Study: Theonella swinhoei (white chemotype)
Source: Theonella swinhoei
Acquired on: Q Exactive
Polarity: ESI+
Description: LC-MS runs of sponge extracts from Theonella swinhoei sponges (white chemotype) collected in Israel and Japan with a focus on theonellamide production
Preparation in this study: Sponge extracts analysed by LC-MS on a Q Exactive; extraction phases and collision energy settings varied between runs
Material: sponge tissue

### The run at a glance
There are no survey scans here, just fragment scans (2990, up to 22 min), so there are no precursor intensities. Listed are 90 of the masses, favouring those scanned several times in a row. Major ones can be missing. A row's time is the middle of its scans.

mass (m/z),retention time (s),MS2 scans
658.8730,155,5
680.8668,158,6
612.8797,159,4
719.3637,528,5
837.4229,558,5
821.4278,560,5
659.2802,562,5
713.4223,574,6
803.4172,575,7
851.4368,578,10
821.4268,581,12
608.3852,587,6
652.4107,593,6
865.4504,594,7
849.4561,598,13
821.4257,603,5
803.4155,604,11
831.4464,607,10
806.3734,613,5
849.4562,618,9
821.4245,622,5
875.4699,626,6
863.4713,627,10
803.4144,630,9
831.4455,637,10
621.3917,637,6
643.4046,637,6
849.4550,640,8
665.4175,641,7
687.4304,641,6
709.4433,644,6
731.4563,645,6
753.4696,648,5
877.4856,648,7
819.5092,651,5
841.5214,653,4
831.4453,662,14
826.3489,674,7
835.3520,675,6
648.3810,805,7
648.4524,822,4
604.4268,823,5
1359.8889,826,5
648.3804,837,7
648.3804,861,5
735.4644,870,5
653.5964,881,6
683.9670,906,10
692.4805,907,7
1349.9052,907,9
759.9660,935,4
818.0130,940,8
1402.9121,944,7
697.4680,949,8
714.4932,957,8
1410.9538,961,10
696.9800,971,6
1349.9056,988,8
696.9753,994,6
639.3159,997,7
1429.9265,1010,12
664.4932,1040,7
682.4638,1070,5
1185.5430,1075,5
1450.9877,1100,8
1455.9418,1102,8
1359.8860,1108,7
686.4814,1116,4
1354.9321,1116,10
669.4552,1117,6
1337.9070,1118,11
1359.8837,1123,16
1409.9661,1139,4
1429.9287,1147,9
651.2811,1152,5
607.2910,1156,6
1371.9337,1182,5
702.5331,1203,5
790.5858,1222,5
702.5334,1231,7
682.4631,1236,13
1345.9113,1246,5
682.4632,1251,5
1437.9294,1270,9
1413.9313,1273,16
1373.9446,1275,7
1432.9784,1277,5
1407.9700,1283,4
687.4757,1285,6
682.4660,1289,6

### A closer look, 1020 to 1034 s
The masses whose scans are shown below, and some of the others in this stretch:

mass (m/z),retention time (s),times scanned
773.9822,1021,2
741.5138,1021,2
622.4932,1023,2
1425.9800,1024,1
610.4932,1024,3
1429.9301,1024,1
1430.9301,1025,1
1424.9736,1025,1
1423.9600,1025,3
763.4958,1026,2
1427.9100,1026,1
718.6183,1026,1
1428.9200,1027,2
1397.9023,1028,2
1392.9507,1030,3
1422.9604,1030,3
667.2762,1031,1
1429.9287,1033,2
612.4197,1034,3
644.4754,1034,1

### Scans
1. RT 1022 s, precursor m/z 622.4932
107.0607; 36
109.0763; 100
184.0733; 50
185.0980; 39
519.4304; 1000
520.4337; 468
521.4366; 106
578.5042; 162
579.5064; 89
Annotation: Mass differences fit CO2 to 578.5042. Fragments with one fitting formula: 109.0763 C6H9N2+.

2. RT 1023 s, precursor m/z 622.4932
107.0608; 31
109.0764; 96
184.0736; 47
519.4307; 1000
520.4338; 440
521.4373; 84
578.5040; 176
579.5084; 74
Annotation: Mass differences fit CO2 to 578.5040. Fragments with one fitting formula: 109.0764 C6H9N2+.

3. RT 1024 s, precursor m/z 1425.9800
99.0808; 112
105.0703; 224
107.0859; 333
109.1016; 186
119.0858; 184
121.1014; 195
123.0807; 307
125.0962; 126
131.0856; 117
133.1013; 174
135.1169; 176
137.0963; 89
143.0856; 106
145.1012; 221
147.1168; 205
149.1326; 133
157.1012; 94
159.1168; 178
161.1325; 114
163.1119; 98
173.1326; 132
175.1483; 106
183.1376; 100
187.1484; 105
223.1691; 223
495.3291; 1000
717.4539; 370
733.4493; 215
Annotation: Fragments with one fitting formula: 173.1326 C13H17+, 161.1325 C12H17+, 159.1168 C12H15+, 157.1012 C12H13+, 149.1326 C11H17+, 147.1168 C11H15+, 145.1012 C11H13+, 143.0856 C11H11+, 135.1169 C10H15+, 133.1013 C10H13+, 131.0856 C10H11+, 121.1014 C9H13+, 119.0858 C9H11+, 109.1016 C8H13+, 107.0859 C8H11+, 105.0703 C8H9+, 99.0808 C6H11O+.

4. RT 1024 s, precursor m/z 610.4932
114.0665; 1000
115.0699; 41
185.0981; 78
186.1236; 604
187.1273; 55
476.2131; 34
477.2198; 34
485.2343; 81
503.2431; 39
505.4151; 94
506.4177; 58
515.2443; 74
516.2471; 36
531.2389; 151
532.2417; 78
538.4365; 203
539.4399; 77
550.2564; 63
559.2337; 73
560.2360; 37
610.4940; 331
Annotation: Fragments with one fitting formula: 114.0665 C4H8N3O+. Tentative formulas, best first: C38H64N3O3+ 0.09.

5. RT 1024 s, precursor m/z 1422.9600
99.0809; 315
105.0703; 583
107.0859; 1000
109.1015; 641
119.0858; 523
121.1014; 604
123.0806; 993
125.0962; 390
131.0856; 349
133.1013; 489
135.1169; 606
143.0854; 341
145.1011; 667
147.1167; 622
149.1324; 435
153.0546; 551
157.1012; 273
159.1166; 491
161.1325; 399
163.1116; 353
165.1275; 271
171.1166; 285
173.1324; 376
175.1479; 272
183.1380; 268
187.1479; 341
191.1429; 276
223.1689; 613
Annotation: Fragments with one fitting formula: 173.1324 C13H17+, 161.1325 C12H17+, 157.1012 C12H13+, 149.1324 C11H17+, 145.1011 C11H13+, 143.0854 C11H11+, 135.1169 C10H15+, 133.1013 C10H13+, 131.0856 C10H11+, 121.1014 C9H13+, 119.0858 C9H11+, 109.1015 C8H13+, 107.0859 C8H11+, 105.0703 C8H9+, 99.0809 C6H11O+.

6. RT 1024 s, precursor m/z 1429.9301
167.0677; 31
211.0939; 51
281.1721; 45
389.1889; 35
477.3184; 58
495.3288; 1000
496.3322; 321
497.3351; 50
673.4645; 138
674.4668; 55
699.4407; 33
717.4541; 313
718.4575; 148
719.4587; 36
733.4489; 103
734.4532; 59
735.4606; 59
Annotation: Best ion formula, uncertain: C78H134NaO21+.

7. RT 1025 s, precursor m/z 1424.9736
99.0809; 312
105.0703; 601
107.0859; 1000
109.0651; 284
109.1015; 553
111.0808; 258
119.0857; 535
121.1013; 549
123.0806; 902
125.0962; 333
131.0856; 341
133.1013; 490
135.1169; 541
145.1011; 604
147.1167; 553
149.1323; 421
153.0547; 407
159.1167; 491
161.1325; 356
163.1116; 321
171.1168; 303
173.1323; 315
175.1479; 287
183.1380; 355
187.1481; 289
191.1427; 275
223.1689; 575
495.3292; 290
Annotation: Best ion formula, uncertain: C78H138NO21+. Confidence 0.55.
Peak formulas, by exact mass:
- 99.0809 = C6H11O+
- 105.0703 = C8H9+
- 107.0859 = C8H11+
- 109.0651 = C7H9O+
- 109.1015 = C8H13+
- 111.0808 = C7H11O+
- 119.0857 = C9H11+
- 121.1013 = C9H13+
- 123.0806 = C8H11O+
- 125.0962 = C8H13O+
- 131.0856 = C10H11+
- 133.1013 = C10H13+
- 135.1169 = C10H15+
- 145.1011 = C11H13+
- 147.1167 = C11H15+
- 149.1323 = C11H17+
- 153.0547 = C8H9O3+
- 159.1167 = C12H15+
- 161.1325 = C12H17+
- 163.1116 = C11H15O+
- 171.1168 = C13H15+
- 173.1323 = C13H17+
- 175.1479 = C13H19+
- 183.1380 = C11H19O2+
- 187.1481 = C14H19+
- 495.3292 = C35H43O2+

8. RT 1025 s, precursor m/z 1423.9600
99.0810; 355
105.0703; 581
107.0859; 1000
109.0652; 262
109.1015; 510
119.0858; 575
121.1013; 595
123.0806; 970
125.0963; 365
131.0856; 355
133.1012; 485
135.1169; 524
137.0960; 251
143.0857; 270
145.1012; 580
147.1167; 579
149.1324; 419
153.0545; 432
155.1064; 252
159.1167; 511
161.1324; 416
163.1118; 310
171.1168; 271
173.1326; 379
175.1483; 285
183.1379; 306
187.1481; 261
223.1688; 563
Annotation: Fragments with one fitting formula: 173.1326 C13H17+, 171.1168 C13H15+, 161.1324 C12H17+, 149.1324 C11H17+, 147.1167 C11H15+, 145.1012 C11H13+, 143.0857 C11H11+, 135.1169 C10H15+, 133.1012 C10H13+, 131.0856 C10H11+, 121.1013 C9H13+, 119.0858 C9H11+, 109.1015 C8H13+, 109.0652 C7H9O+, 107.0859 C8H11+, 105.0703 C8H9+, 99.0810 C6H11O+.

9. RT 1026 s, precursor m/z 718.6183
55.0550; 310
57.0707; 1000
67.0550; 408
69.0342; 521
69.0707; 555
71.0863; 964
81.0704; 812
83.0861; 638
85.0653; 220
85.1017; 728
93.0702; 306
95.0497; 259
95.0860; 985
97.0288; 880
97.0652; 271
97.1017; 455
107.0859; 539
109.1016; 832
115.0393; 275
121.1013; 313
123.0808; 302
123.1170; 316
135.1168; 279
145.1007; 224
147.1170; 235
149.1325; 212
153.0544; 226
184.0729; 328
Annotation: Tentative formulas, best first: C41H84NO8+ 0.89. Under C41H84NO8+: assigned ions: 153.0544 C8H9O3+, 149.1325 C11H17+, 147.1170 C11H15+, 135.1168 C10H15+, 123.1170 C9H15+, 123.0808 C8H11O+, 121.1013 C9H13+, 115.0393 C5H7O3+, 109.1016 C8H13+, 107.0859 C8H11+, 97.1017 C7H13+, 97.0652 C6H9O+, 97.0288 C5H5O2+, 95.0860 C7H11+, 95.0497 C6H7O+, 93.0702 C7H9+, 85.1017 C6H13+, 85.0653 C5H9O+, 83.0861 C6H11+, 81.0704 C6H9+, 71.0863 C5H11+, 69.0707 C5H9+, 69.0342 C4H5O+, 67.0550 C5H7+, 57.0707 C4H9+, 55.0550 C4H7+.

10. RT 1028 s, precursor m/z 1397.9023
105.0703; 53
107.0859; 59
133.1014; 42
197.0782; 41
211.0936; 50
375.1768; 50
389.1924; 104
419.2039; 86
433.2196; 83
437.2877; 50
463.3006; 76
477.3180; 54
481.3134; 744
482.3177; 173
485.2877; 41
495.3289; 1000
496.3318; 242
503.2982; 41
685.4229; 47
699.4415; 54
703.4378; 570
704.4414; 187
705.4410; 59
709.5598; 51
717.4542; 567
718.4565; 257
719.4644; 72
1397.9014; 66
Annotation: [M+Na]+ of C77H130O20; a weak lead is swinholide B, COC1CC(C)OC(CCC(C)C(O)C(C)C2OC(=O)C=CC(C)=CCC(O)CC3C=CCC(CC(OC)C(C)C(O)CC(O)C(C)C(C(C)C(O)C(C)CCC4CC(OC)CC(C)O4)OC(=O)C=CC(C)=CCC(O)CC4C=CCC(CC(OC)CC(O)CC(O)C2C)O4)O3)C1 or something close to it.

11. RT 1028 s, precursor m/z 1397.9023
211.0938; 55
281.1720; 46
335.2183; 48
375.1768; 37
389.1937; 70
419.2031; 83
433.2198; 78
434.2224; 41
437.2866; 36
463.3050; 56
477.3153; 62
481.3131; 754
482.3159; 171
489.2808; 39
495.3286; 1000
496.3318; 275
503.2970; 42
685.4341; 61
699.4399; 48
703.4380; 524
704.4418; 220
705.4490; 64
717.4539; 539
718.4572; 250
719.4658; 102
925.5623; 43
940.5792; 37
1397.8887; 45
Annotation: [M+Na]+ of C77H130O20; a weak lead is swinholide B, COC1CC(C)OC(CCC(C)C(O)C(C)C2OC(=O)C=CC(C)=CCC(O)CC3C=CCC(CC(OC)C(C)C(O)CC(O)C(C)C(C(C)C(O)C(C)CCC4CC(OC)CC(C)O4)OC(=O)C=CC(C)=CCC(O)CC4C=CCC(CC(OC)CC(O)CC(O)C2C)O4)O3)C1 or something close to it.

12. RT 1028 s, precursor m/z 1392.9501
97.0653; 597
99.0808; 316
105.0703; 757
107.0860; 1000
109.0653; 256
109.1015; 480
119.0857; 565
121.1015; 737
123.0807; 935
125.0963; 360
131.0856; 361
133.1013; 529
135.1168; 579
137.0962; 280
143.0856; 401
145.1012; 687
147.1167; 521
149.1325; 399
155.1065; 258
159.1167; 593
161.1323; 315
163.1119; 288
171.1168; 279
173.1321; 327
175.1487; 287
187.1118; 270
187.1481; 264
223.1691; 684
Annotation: C77H134NO20+; most likely C77H130O20 as [M+NH4]+. No structure assigned. Confidence 0.75.
Peak formulas, by exact mass:
- 97.0653 = C6H9O+
- 99.0808 = C6H11O+
- 105.0703 = C8H9+
- 107.0860 = C8H11+
- 109.0653 = C7H9O+
- 109.1015 = C8H13+
- 119.0857 = C9H11+
- 121.1015 = C9H13+
- 123.0807 = C8H11O+
- 125.0963 = C8H13O+
- 131.0856 = C10H11+
- 133.1013 = C10H13+
- 135.1168 = C10H15+
- 137.0962 = C9H13O+
- 143.0856 = C11H11+
- 145.1012 = C11H13+
- 147.1167 = C11H15+
- 149.1325 = C11H17+
- 155.1065 = C9H15O2+
- 159.1167 = C12H15+
- 161.1323 = C12H17+
- 163.1119 = C11H15O+
- 171.1168 = C13H15+
- 175.1487 = C13H19+
- 187.1118 = C13H15O+
- 187.1481 = C14H19+

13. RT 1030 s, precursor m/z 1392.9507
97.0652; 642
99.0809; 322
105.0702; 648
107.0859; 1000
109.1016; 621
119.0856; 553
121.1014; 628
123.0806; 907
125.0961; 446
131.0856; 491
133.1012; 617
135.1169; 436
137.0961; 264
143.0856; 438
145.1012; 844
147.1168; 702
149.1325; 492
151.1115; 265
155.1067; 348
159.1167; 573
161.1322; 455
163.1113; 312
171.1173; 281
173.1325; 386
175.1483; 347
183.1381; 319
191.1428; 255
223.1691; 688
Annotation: C77H134NO20+; most likely C77H130O20 as [M+NH4]+. No structure assigned. Confidence 0.75.
Peak formulas, by exact mass:
- 97.0652 = C6H9O+
- 99.0809 = C6H11O+
- 105.0702 = C8H9+
- 107.0859 = C8H11+
- 109.1016 = C8H13+
- 119.0856 = C9H11+
- 121.1014 = C9H13+
- 123.0806 = C8H11O+
- 125.0961 = C8H13O+
- 131.0856 = C10H11+
- 133.1012 = C10H13+
- 135.1169 = C10H15+
- 137.0961 = C9H13O+
- 143.0856 = C11H11+
- 145.1012 = C11H13+
- 147.1168 = C11H15+
- 149.1325 = C11H17+
- 151.1115 = C10H15O+
- 155.1067 = C9H15O2+
- 159.1167 = C12H15+
- 161.1322 = C12H17+
- 171.1173 = C13H15+
- 173.1325 = C13H17+
- 175.1483 = C13H19+
- 183.1381 = C11H19O2+

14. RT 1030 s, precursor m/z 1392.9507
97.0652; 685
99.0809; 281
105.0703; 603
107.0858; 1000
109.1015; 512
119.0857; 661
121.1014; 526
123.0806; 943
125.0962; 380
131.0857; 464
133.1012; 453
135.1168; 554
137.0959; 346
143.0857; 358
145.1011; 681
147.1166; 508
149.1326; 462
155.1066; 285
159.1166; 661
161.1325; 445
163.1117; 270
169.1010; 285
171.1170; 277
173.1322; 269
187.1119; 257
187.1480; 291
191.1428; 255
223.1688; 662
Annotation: C77H134NO20+; most likely C77H130O20 as [M+NH4]+. No structure assigned. Confidence 0.75.
Peak formulas, by exact mass:
- 97.0652 = C6H9O+
- 99.0809 = C6H11O+
- 105.0703 = C8H9+
- 107.0858 = C8H11+
- 109.1015 = C8H13+
- 119.0857 = C9H11+
- 121.1014 = C9H13+
- 123.0806 = C8H11O+
- 125.0962 = C8H13O+
- 131.0857 = C10H11+
- 133.1012 = C10H13+
- 135.1168 = C10H15+
- 137.0959 = C9H13O+
- 143.0857 = C11H11+
- 145.1011 = C11H13+
- 147.1166 = C11H15+
- 149.1326 = C11H17+
- 155.1066 = C9H15O2+
- 159.1166 = C12H15+
- 161.1325 = C12H17+
- 163.1117 = C11H15O+
- 169.1010 = C13H13+
- 171.1170 = C13H15+
- 173.1322 = C13H17+
- 187.1119 = C13H15O+
- 187.1480 = C14H19+
- 191.1428 = C13H19O+

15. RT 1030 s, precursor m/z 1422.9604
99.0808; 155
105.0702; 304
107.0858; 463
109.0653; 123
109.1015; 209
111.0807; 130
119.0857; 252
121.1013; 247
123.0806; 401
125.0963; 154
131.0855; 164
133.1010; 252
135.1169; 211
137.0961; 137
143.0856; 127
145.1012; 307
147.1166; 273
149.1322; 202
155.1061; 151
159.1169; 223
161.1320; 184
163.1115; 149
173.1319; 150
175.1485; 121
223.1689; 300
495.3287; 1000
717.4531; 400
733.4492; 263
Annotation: Fragments with one fitting formula: 159.1169 C12H15+, 145.1012 C11H13+, 143.0856 C11H11+, 135.1169 C10H15+, 133.1010 C10H13+, 131.0855 C10H11+, 121.1013 C9H13+, 119.0857 C9H11+, 111.0807 C7H11O+, 109.1015 C8H13+, 109.0653 C7H9O+, 107.0858 C8H11+, 105.0702 C8H9+, 99.0808 C6H11O+.

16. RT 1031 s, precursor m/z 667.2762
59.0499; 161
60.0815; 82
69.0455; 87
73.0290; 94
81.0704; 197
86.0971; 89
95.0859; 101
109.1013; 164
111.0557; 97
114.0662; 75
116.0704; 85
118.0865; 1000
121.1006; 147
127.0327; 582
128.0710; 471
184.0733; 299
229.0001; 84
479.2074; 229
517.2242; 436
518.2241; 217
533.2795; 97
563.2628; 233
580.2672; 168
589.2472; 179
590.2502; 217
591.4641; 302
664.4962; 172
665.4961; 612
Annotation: Fragments with one fitting formula: 128.0710 C6H10NO2+, 118.0865 C5H12NO2+, 116.0704 C5H10NO2+, 114.0662 C4H8N3O+, 111.0557 C5H7N2O+, 109.1013 C8H13+, 95.0859 C7H11+, 86.0971 C5H12N+, 81.0704 C6H9+, 73.0290 C3H5O2+, 69.0455 C3H5N2+, 60.0815 C3H10N+, 59.0499 C3H7O+.

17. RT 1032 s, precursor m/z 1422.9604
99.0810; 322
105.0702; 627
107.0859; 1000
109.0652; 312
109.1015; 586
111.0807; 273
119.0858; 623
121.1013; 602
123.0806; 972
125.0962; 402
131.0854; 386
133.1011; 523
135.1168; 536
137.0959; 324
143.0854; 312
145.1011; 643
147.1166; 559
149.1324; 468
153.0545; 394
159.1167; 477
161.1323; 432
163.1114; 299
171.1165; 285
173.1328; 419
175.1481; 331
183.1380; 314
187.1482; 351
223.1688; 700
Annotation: Fragments with one fitting formula: 173.1328 C13H17+, 149.1324 C11H17+, 145.1011 C11H13+, 143.0854 C11H11+, 135.1168 C10H15+, 133.1011 C10H13+, 131.0854 C10H11+, 121.1013 C9H13+, 119.0858 C9H11+, 111.0807 C7H11O+, 109.1015 C8H13+, 109.0652 C7H9O+, 107.0859 C8H11+, 105.0702 C8H9+, 99.0810 C6H11O+.

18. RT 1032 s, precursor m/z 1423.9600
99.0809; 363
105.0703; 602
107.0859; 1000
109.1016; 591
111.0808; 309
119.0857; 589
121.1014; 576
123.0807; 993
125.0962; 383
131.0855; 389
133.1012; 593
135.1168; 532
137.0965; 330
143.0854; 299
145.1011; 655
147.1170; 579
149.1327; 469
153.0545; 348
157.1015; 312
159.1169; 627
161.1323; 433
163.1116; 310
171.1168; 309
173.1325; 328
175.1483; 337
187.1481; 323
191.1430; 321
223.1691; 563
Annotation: Fragments with one fitting formula: 173.1325 C13H17+, 171.1168 C13H15+, 159.1169 C12H15+, 157.1015 C12H13+, 149.1327 C11H17+, 147.1170 C11H15+, 145.1011 C11H13+, 143.0854 C11H11+, 137.0965 C9H13O+, 135.1168 C10H15+, 133.1012 C10H13+, 131.0855 C10H11+, 121.1014 C9H13+, 119.0857 C9H11+, 111.0808 C7H11O+, 109.1016 C8H13+, 107.0859 C8H11+, 105.0703 C8H9+, 99.0809 C6H11O+.

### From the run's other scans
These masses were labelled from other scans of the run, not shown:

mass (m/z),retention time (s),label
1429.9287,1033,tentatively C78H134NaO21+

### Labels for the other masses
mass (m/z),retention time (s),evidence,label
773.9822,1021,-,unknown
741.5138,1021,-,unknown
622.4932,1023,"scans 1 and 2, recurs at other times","unknown (perhaps background, or a peak's tail)"
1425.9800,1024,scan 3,unknown
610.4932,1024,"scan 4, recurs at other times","unknown (perhaps background, or a peak's tail)"
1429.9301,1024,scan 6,tentatively C78H134NaO21+
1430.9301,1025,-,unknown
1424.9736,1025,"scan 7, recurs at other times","tentatively C78H138NO21+ (perhaps background, or a peak's tail)"
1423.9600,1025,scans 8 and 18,unknown
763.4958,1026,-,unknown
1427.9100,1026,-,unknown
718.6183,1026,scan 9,unknown
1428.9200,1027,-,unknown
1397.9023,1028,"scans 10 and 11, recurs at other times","tentatively swinholide B or an isomer, C77H130O20 [M+Na]+ (perhaps background, or a peak's tail)"
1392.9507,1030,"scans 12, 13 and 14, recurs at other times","probably C77H130O20 [M+NH4]+ (perhaps background, or a peak's tail)"
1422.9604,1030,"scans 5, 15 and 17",unknown
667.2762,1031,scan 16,unknown
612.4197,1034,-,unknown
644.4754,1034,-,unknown